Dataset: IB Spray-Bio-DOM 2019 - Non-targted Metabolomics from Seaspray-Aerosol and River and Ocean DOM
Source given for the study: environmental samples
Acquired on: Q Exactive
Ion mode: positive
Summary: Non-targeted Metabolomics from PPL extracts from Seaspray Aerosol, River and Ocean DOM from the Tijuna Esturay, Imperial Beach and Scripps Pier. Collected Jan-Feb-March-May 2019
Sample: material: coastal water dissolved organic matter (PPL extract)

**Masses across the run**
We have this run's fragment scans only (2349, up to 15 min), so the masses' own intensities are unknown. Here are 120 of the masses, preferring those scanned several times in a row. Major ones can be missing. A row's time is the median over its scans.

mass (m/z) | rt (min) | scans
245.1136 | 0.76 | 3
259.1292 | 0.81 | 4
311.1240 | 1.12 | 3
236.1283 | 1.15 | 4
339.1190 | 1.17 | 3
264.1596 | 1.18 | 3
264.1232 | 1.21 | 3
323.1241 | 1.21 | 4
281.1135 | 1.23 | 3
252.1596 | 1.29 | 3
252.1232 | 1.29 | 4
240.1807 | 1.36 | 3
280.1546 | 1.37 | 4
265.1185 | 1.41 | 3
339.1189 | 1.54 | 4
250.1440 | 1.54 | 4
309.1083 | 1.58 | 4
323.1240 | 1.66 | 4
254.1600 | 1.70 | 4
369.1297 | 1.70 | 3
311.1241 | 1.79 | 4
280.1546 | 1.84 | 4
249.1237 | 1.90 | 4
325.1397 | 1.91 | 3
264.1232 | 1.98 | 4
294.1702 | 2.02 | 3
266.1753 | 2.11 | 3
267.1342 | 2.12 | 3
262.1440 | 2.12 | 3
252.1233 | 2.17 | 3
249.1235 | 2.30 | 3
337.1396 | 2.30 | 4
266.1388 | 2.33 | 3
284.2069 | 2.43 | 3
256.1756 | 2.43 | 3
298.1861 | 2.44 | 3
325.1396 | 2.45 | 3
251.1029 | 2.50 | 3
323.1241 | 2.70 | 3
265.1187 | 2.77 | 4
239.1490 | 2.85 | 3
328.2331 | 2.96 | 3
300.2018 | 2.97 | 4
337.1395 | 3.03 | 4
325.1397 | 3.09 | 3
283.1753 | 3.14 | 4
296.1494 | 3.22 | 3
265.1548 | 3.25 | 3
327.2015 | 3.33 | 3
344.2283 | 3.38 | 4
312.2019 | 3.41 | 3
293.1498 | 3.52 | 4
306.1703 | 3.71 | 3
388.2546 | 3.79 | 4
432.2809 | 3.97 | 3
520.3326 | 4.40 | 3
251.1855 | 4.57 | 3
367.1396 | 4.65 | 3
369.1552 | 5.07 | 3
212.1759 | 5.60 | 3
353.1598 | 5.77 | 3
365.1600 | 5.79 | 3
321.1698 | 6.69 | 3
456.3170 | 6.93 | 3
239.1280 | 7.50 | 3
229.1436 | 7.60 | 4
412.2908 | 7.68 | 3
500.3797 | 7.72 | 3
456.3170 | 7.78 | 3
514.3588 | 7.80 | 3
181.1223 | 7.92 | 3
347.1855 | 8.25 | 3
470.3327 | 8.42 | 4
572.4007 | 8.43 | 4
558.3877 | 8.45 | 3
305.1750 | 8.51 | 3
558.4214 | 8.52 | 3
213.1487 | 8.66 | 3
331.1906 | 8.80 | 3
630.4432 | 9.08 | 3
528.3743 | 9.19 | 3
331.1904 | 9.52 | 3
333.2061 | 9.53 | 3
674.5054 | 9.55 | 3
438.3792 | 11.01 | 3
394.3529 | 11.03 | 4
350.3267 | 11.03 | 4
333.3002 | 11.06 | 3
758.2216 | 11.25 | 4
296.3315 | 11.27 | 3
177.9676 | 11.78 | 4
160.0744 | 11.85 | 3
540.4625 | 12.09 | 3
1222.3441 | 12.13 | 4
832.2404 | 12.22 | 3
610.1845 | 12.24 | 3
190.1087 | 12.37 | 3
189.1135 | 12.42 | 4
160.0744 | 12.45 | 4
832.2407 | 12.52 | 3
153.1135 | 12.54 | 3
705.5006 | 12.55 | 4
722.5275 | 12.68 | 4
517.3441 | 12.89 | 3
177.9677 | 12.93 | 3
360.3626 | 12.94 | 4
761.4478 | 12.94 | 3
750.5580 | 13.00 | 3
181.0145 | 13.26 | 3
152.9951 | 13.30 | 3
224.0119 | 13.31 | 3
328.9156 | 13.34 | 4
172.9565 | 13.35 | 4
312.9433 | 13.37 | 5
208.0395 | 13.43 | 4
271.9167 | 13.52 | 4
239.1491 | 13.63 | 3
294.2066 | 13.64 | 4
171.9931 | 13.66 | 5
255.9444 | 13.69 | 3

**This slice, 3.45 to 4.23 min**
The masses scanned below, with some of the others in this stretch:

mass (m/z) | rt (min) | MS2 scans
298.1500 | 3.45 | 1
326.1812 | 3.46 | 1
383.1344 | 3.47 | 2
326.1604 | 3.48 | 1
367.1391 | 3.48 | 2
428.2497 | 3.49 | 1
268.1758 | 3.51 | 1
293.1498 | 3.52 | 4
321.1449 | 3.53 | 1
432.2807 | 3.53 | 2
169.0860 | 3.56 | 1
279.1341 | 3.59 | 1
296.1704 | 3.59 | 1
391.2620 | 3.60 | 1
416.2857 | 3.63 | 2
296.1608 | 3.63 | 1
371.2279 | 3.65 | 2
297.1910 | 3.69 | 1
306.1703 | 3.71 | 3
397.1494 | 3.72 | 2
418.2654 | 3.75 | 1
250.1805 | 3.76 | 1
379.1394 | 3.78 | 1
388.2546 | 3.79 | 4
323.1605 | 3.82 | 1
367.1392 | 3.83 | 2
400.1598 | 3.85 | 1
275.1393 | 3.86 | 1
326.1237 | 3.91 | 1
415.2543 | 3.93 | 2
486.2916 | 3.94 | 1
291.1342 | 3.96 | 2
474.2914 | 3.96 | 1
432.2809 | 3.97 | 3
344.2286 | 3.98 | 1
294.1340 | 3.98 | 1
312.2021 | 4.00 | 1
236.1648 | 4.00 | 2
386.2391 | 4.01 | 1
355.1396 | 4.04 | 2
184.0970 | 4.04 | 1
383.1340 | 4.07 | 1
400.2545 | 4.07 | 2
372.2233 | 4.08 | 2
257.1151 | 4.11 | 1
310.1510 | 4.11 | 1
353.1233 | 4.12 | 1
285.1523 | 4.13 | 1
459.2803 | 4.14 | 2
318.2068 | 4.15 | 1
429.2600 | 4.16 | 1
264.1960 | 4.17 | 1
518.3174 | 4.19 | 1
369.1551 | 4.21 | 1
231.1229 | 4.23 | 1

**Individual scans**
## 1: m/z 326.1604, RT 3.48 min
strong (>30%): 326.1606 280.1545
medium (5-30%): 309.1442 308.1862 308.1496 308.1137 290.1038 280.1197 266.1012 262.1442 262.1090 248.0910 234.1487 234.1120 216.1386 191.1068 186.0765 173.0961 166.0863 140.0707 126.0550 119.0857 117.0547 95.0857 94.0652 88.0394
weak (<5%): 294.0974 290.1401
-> Ion C16H24NO6+, likely [M+H]+ of C16H23NO6; structure open.
Peak assignments: 326.1606 precursor; 308.1496 C16H22NO5+ loss of H2O; 280.1545 C15H22NO4+ loss of CH2O2; 262.1442 C15H20NO3+ loss of CH2O2 + H2O; 248.0910 C13H14NO4+; 234.1487 C14H20NO2+ loss of C2H4O4; 234.1120 C13H16NO3+ loss of C3H8O3; 216.1386 C14H18NO+; 191.1068 C12H15O2+; 186.0765 C8H12NO4+; 173.0961 C12H13O+; 166.0863 C9H12NO2+; 140.0707 C7H10NO2+; 126.0550 C6H8NO2+; 119.0857 C9H11+; 117.0547 C5H9O3+; 95.0857 C7H11+; 94.0652 C6H8N+; 88.0394 C3H6NO2+

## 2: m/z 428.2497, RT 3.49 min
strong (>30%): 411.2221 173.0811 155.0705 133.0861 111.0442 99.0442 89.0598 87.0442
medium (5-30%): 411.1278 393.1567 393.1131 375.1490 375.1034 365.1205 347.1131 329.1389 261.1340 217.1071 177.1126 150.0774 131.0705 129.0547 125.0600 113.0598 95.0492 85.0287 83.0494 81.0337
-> Ion C18H38NO10+, likely [M+NH4]+ of C18H34O10; structure open.
Peak assignments: 411.2221 C18H35O10+ loss of NH3; 217.1071 C10H17O5+; 177.1126 C8H17O4+; 173.0811 C8H13O4+; 155.0705 C8H11O3+; 133.0861 C6H13O3+; 131.0705 C6H11O3+; 129.0547 C6H9O3+; 125.0600 C7H9O2+; 113.0598 C6H9O2+; 111.0442 C6H7O2+; 99.0442 C5H7O2+; 95.0492 C6H7O+; 89.0598 C4H9O2+; 87.0442 C4H7O2+; 85.0287 C4H5O2+; 83.0494 C5H7O+; 81.0337 C5H5O+

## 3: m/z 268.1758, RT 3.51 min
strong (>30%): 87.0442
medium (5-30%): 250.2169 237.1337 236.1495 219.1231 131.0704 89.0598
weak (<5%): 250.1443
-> Ion C11H26NO6+, likely [M+NH4]+ of C11H22O6; structure open.
Peak assignments: 237.1337 C10H21O6+ loss of CH5N; 236.1495 C10H22NO5+ loss of CH4O; 219.1231 C10H19O5+; 131.0704 C6H11O3+; 89.0598 C4H9O2+; 87.0442 C4H7O2+
Structure candidates for C11H22O6 [M+NH4]+, most likely first: 12% methyl 3-[2-[2-(2-methoxyethoxy)ethoxy]ethoxy]propanoate, COCCOCCOCCOCCC(=O)OC; 88% other

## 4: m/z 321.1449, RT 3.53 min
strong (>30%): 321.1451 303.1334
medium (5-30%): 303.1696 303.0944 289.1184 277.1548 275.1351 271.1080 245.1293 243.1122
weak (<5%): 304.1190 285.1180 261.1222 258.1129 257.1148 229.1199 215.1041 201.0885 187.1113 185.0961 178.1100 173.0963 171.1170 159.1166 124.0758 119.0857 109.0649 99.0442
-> Ion formula C16H21N2O5+; adduct and structure open.
Peak assignments: 321.1451 precursor; 304.1190 C16H18NO5+ loss of NH3; 303.1334 C16H19N2O4+ loss of H2O; 289.1184 C15H17N2O4+ loss of CH4O; 277.1548 C15H21N2O3+ loss of CO2; 271.1080 C15H15N2O3+; 258.1129 C15H16NO3+ loss of CH5NO2; 245.1293 C14H17N2O2+ loss of C2H4O3; 243.1122 C14H15N2O2+ loss of C2H6O3; 187.1113 C13H15O+; 185.0961 C13H13O+; 173.0963 C12H13O+; 171.1170 C13H15+; 159.1166 C12H15+; 124.0758 C7H10NO+; 119.0857 C9H11+; 109.0649 C7H9O+; 99.0442 C5H7O2+

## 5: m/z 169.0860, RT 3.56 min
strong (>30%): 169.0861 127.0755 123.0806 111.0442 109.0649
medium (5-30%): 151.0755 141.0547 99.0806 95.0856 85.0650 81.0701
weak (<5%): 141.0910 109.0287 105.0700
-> Ion C9H13O3+, likely [M+H]+ of C9H12O3; structure open.
Peak assignments: 169.0861 precursor; 151.0755 C9H11O2+ loss of H2O; 141.0910 C8H13O2+ loss of CO; 141.0547 C7H9O3+ loss of C2H4; 127.0755 C7H11O2+ loss of C2H2O; 123.0806 C8H11O+ loss of CH2O2; 111.0442 C6H7O2+ loss of C3H6O; 109.0649 C7H9O+ loss of C2H4O2; 109.0287 C6H5O2+ loss of C3H8O; 105.0700 C8H9+ loss of CH2O2 + H2O; 99.0806 C6H11O+ loss of C3H2O2; 95.0856 C7H11+ loss of C2H2O3; 85.0650 C5H9O+ loss of C4H4O2; 81.0701 C6H9+ loss of C3H4O3
Structure candidates for C9H12O3 [M+H]+, most likely first: 22% 3-methyl-2-(3-oxobutyl)-2H-furan-5-one, CC(=O)CCC1OC(=O)C=C1C; 4% 3,5-dimethyl-5-(2-oxopropyl)furan-2-one, CC(=O)CC1(C)C=C(C)C(=O)O1; 3% 8-oxaspiro[4.5]decane-7,9-dione, O=C1CC2(CCCC2)CC(=O)O1; 71% other

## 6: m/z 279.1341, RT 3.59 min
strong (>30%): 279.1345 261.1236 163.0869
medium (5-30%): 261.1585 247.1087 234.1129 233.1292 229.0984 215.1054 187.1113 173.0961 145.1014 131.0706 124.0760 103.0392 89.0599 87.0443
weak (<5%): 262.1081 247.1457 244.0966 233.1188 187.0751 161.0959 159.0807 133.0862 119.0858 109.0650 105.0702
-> Ion formula probably C14H19N2O4+.
Peak assignments: 279.1345 precursor; 262.1081 C14H16NO4+ loss of NH3; 261.1236 C14H17N2O3+ loss of H2O; 247.1087 C13H15N2O3+ loss of CH4O; 244.0966 C14H14NO3+ loss of H2O + NH3; 234.1129 C13H16NO3+ loss of CH3NO; 233.1292 C13H17N2O2+ loss of CH2O2; 187.1113 C13H15O+ loss of CH4N2O3; 187.0751 C12H11O2+ loss of C2H8N2O2; 173.0961 C12H13O+; 163.0869 C9H11N2O+; 161.0959 C11H13O+; 159.0807 C11H11O+; 145.1014 C11H13+; 131.0706 C6H11O3+; 124.0760 C7H10NO+; 119.0858 C9H11+; 109.0650 C7H9O+; 105.0702 C8H9+; 103.0392 C4H7O3+; 87.0443 C4H7O2+

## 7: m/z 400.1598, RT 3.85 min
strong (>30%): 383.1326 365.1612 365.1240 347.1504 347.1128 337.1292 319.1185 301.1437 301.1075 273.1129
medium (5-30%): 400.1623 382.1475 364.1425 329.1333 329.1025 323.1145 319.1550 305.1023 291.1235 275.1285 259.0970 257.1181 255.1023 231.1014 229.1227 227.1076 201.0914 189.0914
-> Ion C18H26NO9+, likely [M+NH4]+ of C18H22O9; structure open.
Peak assignments: 400.1623 precursor; 365.1240 C18H21O8+ loss of H2O + NH3; 347.1128 C18H19O7+ loss of 2 H2O + NH3; 337.1292 C17H21O7+ loss of CH5NO2; 329.1025 C18H17O6+; 319.1185 C17H19O6+; 305.1023 C16H17O6+; 301.1075 C17H17O5+; 291.1235 C16H19O5+; 275.1285 C16H19O4+; 273.1129 C16H17O4+; 259.0970 C15H15O4+; 257.1181 C16H17O3+; 255.1023 C16H15O3+; 231.1014 C14H15O3+; 229.1227 C15H17O2+; 227.1076 C15H15O2+; 201.0914 C13H13O2+; 189.0914 C12H13O2+

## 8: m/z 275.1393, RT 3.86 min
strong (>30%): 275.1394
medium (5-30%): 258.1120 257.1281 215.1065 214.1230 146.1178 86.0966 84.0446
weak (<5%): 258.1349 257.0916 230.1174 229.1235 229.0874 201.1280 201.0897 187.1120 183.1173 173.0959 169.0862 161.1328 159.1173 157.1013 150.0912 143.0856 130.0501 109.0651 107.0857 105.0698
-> Ion formula probably C15H19N2O3+. Another ion of the same compound would help confirm this.
Peak assignments: 275.1394 precursor; 258.1120 C15H16NO3+ loss of NH3; 257.1281 C15H17N2O2+ loss of H2O; 230.1174 C14H16NO2+ loss of CH3NO; 215.1065 C14H15O2+ loss of CH4N2O; 214.1230 C14H16NO+ loss of CH3NO2; 201.1280 C14H17O+ loss of CH2N2O2; 187.1120 C13H15O+ loss of C2H4N2O2; 183.1173 C14H15+ loss of CH4N2O3; 173.0959 C12H13O+; 169.0862 C9H13O3+; 161.1328 C12H17+; 159.1173 C12H15+; 157.1013 C12H13+; 150.0912 C9H12NO+; 143.0856 C11H11+; 130.0501 C5H8NO3+; 109.0651 C7H9O+; 107.0857 C8H11+; 105.0698 C8H9+; 86.0966 C5H12N+; 84.0446 C4H6NO+

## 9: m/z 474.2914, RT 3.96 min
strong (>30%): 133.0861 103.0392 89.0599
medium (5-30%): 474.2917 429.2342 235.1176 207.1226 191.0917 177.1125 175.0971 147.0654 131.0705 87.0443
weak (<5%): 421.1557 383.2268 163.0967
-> Ion C20H44NO11+, likely [M+NH4]+ of C20H40O11; structure open.
Peak assignments: 474.2917 precursor; 429.2342 C18H37O11+ loss of C2H7N; 383.2268 C17H35O9+ loss of C3H9NO2; 235.1176 C10H19O6+; 207.1226 C9H19O5+; 191.0917 C8H15O5+; 177.1125 C8H17O4+; 175.0971 C8H15O4+; 163.0967 C7H15O4+; 147.0654 C6H11O4+; 133.0861 C6H13O3+; 131.0705 C6H11O3+; 103.0392 C4H7O3+; 89.0599 C4H9O2+; 87.0443 C4H7O2+
Structure candidates for C20H40O11 [M+NH4]+, most likely first: 19% CCOC(=O)COCCOCCOCCOCCOCCOCCOCCOCCO (in silico); 81% other

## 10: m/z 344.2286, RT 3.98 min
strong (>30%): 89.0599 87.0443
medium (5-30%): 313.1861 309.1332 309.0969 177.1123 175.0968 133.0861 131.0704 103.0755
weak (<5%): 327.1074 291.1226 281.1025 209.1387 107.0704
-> Ion C14H34NO8+, likely [M+NH4]+ of C14H30O8; structure open. Likely class: Organooxygen compounds.
Peak assignments: 313.1861 C13H29O8+ loss of CH5N; 209.1387 C9H21O5+; 177.1123 C8H17O4+; 175.0968 C8H15O4+; 133.0861 C6H13O3+; 131.0704 C6H11O3+; 107.0704 C4H11O3+; 103.0755 C5H11O2+; 89.0599 C4H9O2+; 87.0443 C4H7O2+
Structure candidates for C14H30O8 [M+NH4]+, most likely first: 18% heptaethylene glycol, OCCOCCOCCOCCOCCOCCOCCO; 10% COC(COCCOCCOCCOCCOCCO)OC (in silico); 72% other

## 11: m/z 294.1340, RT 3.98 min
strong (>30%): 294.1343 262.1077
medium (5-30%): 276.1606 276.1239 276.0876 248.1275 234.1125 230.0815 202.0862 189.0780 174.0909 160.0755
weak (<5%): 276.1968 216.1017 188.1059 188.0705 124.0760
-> Ion formula C15H20NO5+; adduct and structure open.
Peak assignments: 294.1343 precursor; 276.1239 C15H18NO4+ loss of H2O; 262.1077 C14H16NO4+ loss of CH4O; 248.1275 C14H18NO3+ loss of CH2O2; 234.1125 C13H16NO3+ loss of C2H4O2; 230.0815 C13H12NO3+; 216.1017 C13H14NO2+ loss of C2H6O3; 202.0862 C12H12NO2+ loss of C3H8O3; 188.0705 C11H10NO2+; 174.0909 C11H12NO+; 160.0755 C10H10NO+; 124.0760 C7H10NO+

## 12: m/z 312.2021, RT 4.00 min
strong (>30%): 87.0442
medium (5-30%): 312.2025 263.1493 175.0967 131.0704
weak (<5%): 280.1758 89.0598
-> Ion C13H30NO7+, likely [M+NH4]+ of C13H26O7; structure open. Likely class: Organooxygen compounds.
Peak assignments: 312.2025 precursor; 280.1758 C12H26NO6+ loss of CH4O; 263.1493 C12H23O6+; 131.0704 C6H11O3+; 89.0598 C4H9O2+; 87.0442 C4H7O2+
Structure candidates for C13H26O7 [M+NH4]+, most likely first: 18% COCCOCCOCCOCCOCCOC(C)=O; 7% 2-methoxy-1,4,7,10,13,16-hexaoxacyclooctadecane, COC1COCCOCCOCCOCCOCCO1; 3% COCCOCCOCCOCCOCCOCC=O; 72% other

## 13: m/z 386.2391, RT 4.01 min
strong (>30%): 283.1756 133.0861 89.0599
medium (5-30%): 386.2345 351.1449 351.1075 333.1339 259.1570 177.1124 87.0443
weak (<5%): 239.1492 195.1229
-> Ion C16H36NO9+, likely [M+NH4]+ of C16H32O9; structure open.
Peak assignments: 386.2345 precursor; 283.1756 C12H27O7+; 239.1492 C10H23O6+; 195.1229 C8H19O5+; 177.1124 C8H17O4+; 133.0861 C6H13O3+; 89.0599 C4H9O2+; 87.0443 C4H7O2+

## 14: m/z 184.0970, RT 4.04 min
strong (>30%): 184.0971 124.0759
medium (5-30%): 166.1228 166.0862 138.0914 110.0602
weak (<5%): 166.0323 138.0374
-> Ion formula C9H14NO3+; adduct and structure open.
Peak assignments: 184.0971 precursor; 166.0862 C9H12NO2+ loss of H2O; 138.0914 C8H12NO+ loss of CH2O2; 124.0759 C7H10NO+ loss of C2H4O2; 110.0602 C6H8NO+ loss of C3H6O2

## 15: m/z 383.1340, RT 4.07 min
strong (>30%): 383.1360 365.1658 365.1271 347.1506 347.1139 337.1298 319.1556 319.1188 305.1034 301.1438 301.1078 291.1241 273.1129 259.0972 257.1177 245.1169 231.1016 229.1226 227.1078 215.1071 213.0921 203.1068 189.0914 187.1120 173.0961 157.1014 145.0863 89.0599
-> Ion formula C18H23O9+; adduct and structure open.
Peak assignments: 383.1360 precursor; 347.1139 C18H19O7+ loss of 2 H2O; 319.1188 C17H19O6+ loss of CH2O2 + H2O; 301.1078 C17H17O5+; 273.1129 C16H17O4+; 259.0972 C15H15O4+; 257.1177 C16H17O3+; 245.1169 C15H17O3+; 231.1016 C14H15O3+; 229.1226 C15H17O2+; 227.1078 C15H15O2+; 215.1071 C14H15O2+; 213.0921 C14H13O2+; 203.1068 C13H15O2+; 189.0914 C12H13O2+; 187.1120 C13H15O+; 173.0961 C12H13O+; 157.1014 C12H13+; 145.0863 C7H13O3+; 89.0599 C4H9O2+

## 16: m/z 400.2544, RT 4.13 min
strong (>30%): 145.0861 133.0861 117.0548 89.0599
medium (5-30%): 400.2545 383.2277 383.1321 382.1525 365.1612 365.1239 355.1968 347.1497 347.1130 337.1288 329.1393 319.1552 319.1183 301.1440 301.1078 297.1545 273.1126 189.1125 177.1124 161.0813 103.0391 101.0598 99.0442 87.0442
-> Ion C17H38NO9+, likely [M+NH4]+ of C17H34O9; structure open. Likely class: Carboxylic acids and derivatives.
Peak assignments: 400.2545 precursor; 383.2277 C17H35O9+ loss of NH3; 355.1968 C15H31O9+ loss of C2H7N; 297.1545 C12H25O8+; 189.1125 C9H17O4+; 177.1124 C8H17O4+; 161.0813 C7H13O4+; 145.0861 C7H13O3+; 133.0861 C6H13O3+; 117.0548 C5H9O3+; 103.0391 C4H7O3+; 101.0598 C5H9O2+; 99.0442 C5H7O2+; 89.0599 C4H9O2+; 87.0442 C4H7O2+
Structure candidates for C17H34O9 [M+NH4]+, most likely first: 44% CCOC(=O)CCOCCOCCOCCOCCOCCOCCO; 3% CCOCCOCCOCCOCCOCCOCCOCC(=O)OC; 53% other

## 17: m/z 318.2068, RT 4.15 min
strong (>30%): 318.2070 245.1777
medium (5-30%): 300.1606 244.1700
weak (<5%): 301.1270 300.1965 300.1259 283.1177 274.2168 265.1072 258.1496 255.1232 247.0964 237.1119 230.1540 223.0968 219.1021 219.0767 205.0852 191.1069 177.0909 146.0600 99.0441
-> Ion formula C19H28NO3+; adduct and structure open.
Peak assignments: 318.2070 precursor; 300.1965 C19H26NO2+ loss of H2O; 274.2168 C18H28NO+ loss of CO2; 258.1496 C16H20NO2+ loss of C3H8O; 245.1777 C16H23NO+•; 244.1700 C16H22NO+ loss of C3H6O2; 230.1540 C15H20NO+ loss of C4H8O2; 219.1021 C13H15O3+ loss of C6H13N; 205.0852 C12H13O3+; 191.1069 C12H15O2+; 177.0909 C11H13O2+; 146.0600 C9H8NO+; 99.0441 C5H7O2+

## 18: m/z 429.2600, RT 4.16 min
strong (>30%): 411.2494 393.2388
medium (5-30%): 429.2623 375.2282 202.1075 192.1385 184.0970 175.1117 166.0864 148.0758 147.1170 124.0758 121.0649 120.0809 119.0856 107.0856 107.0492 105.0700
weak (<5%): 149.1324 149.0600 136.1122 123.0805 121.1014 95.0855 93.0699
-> Ion C21H37N2O7+, likely [M+H]+ of C21H36N2O7; structure open.
Peak assignments: 429.2623 precursor; 411.2494 C21H35N2O6+ loss of H2O; 393.2388 C21H33N2O5+ loss of 2 H2O; 375.2282 C21H31N2O4+ loss of 3 H2O; 202.1075 C9H16NO4+; 192.1385 C12H18NO+; 184.0970 C9H14NO3+; 175.1117 C12H15O+; 166.0864 C9H12NO2+; 149.1324 C11H17+; 149.0600 C9H9O2+; 148.0758 C9H10NO+; 147.1170 C11H15+; 136.1122 C9H14N+; 124.0758 C7H10NO+; 123.0805 C8H11O+; 121.1014 C9H13+; 121.0649 C8H9O+; 120.0809 C8H10N+; 119.0856 C9H11+; 107.0856 C8H11+; 107.0492 C7H7O+; 105.0700 C8H9+; 95.0855 C7H11+; 93.0699 C7H9+

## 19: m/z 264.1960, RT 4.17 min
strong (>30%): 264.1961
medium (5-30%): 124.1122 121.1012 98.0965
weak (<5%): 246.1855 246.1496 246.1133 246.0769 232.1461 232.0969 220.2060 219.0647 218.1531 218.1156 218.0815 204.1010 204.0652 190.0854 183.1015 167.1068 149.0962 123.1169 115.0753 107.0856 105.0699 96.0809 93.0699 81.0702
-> Ion formula C16H26NO2+; adduct and structure open.
Peak assignments: 264.1961 precursor; 246.1855 C16H24NO+ loss of H2O; 232.1461 C15H20O2+•; 220.2060 C15H26N+ loss of CO2; 167.1068 C10H15O2+ loss of C6H11N; 149.0962 C10H13O+; 124.1122 C8H14N+; 123.1169 C9H15+; 121.1012 C9H13+; 115.0753 C6H11O2+; 107.0856 C8H11+; 105.0699 C8H9+; 98.0965 C6H12N+; 96.0809 C6H10N+; 93.0699 C7H9+; 81.0702 C6H9+

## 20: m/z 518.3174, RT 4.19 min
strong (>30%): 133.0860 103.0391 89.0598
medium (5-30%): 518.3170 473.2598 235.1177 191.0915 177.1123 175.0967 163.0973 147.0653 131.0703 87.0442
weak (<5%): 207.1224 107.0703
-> Ion C22H48NO12+, likely [M+NH4]+ of C22H44O12; structure open. Likely class: Carboxylic acids and derivatives.
Peak assignments: 518.3170 precursor; 473.2598 C20H41O12+ loss of C2H7N; 235.1177 C10H19O6+; 207.1224 C9H19O5+; 191.0915 C8H15O5+; 177.1123 C8H17O4+; 175.0967 C8H15O4+; 163.0973 C7H15O4+; 147.0653 C6H11O4+; 133.0860 C6H13O3+; 131.0703 C6H11O3+; 107.0703 C4H11O3+; 103.0391 C4H7O3+; 89.0598 C4H9O2+; 87.0442 C4H7O2+
Structure candidates for C22H44O12 [M+NH4]+, most likely first: 20% CCOC(=O)COCCOCCOCCOCCOCCOCCOCCOCCOCCO (in silico); 3% COC(=O)CCOCCOCCOCCOCCOCCOCCOCCOCCOCCO; 77% other

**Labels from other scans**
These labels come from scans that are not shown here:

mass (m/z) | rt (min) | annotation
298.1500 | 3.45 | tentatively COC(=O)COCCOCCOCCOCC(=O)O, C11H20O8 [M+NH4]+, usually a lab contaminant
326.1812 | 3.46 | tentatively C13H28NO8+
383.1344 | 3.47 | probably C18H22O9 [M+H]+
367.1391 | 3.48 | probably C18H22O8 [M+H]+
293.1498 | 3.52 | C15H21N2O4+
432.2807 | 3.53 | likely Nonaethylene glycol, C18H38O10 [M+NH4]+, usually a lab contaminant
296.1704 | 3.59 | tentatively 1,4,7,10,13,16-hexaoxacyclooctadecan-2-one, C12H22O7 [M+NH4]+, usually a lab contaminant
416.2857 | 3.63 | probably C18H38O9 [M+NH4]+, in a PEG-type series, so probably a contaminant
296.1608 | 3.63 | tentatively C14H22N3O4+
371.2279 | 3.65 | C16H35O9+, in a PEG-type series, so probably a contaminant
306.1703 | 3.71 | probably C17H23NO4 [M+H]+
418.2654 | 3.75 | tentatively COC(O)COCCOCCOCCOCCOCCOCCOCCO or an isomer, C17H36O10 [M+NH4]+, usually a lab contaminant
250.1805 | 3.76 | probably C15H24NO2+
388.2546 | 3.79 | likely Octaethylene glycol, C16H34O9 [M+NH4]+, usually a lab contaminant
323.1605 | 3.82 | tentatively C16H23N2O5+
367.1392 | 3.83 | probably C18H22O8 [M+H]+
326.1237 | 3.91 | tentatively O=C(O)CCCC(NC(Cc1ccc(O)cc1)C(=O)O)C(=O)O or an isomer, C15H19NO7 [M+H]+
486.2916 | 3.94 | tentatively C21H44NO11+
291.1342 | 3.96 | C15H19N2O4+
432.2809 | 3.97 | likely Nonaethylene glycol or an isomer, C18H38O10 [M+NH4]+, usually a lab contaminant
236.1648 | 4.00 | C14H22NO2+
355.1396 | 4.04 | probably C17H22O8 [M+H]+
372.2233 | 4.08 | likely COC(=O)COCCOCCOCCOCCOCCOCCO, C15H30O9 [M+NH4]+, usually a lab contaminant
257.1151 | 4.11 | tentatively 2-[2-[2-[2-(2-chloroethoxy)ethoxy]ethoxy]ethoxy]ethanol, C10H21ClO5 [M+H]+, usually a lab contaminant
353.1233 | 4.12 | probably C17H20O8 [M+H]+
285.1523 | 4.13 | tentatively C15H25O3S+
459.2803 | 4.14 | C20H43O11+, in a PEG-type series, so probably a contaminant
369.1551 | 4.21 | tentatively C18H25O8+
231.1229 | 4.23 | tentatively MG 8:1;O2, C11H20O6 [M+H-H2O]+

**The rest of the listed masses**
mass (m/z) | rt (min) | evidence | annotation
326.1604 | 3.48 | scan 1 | probably C16H23NO6 [M+H]+
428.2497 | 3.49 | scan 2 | probably C18H34O10 [M+NH4]+, in a PEG-type series, so probably a contaminant
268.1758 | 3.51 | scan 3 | probably C11H22O6 [M+NH4]+, in a PEG-type series, so probably a contaminant
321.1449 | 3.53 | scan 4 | C16H21N2O5+
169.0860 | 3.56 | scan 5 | probably C9H12O3 [M+H]+
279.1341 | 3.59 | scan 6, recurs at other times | tentatively C14H19N2O4+ (perhaps background, or a peak's tail)
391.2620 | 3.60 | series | probably an ethoxylated polymer, in a series with steps of C2H4O
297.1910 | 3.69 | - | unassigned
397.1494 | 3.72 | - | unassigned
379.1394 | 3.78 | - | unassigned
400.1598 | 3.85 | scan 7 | probably C18H22O9 [M+NH4]+
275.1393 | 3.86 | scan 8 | tentatively C15H19N2O3+
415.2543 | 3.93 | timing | probably [M+H]+ of the molecule that gives 432.2809 (likely Nonaethylene glycol or an isomer), usually a lab contaminant
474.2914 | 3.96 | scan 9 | probably C20H40O11 [M+NH4]+, in a PEG-type series, so probably a contaminant
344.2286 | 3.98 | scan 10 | probably C14H30O8 [M+NH4]+, in a PEG-type series, so probably a contaminant
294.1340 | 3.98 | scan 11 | C15H20NO5+
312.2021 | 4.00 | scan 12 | probably C13H26O7 [M+NH4]+, in a PEG-type series, so probably a contaminant
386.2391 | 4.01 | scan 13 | probably C16H32O9 [M+NH4]+, in a PEG-type series, so probably a contaminant
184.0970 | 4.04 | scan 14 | C9H14NO3+
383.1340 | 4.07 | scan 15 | C18H23O9+
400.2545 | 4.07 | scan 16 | probably C17H34O9 [M+NH4]+, in a PEG-type series, so probably a contaminant
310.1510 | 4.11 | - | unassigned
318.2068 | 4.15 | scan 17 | C19H28NO3+
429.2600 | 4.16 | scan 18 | probably C21H36N2O7 [M+H]+
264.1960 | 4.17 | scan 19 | C16H26NO2+
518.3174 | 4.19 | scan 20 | probably C22H44O12 [M+NH4]+, in a PEG-type series, so probably a contaminant

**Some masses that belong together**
- At 3.97 min, 2 masses probably come from one molecule, likely Nonaethylene glycol or an isomer (C18H38O10), usually a lab contaminant: 432.2809 [M+NH4]+ and 415.2543 [M+H]+.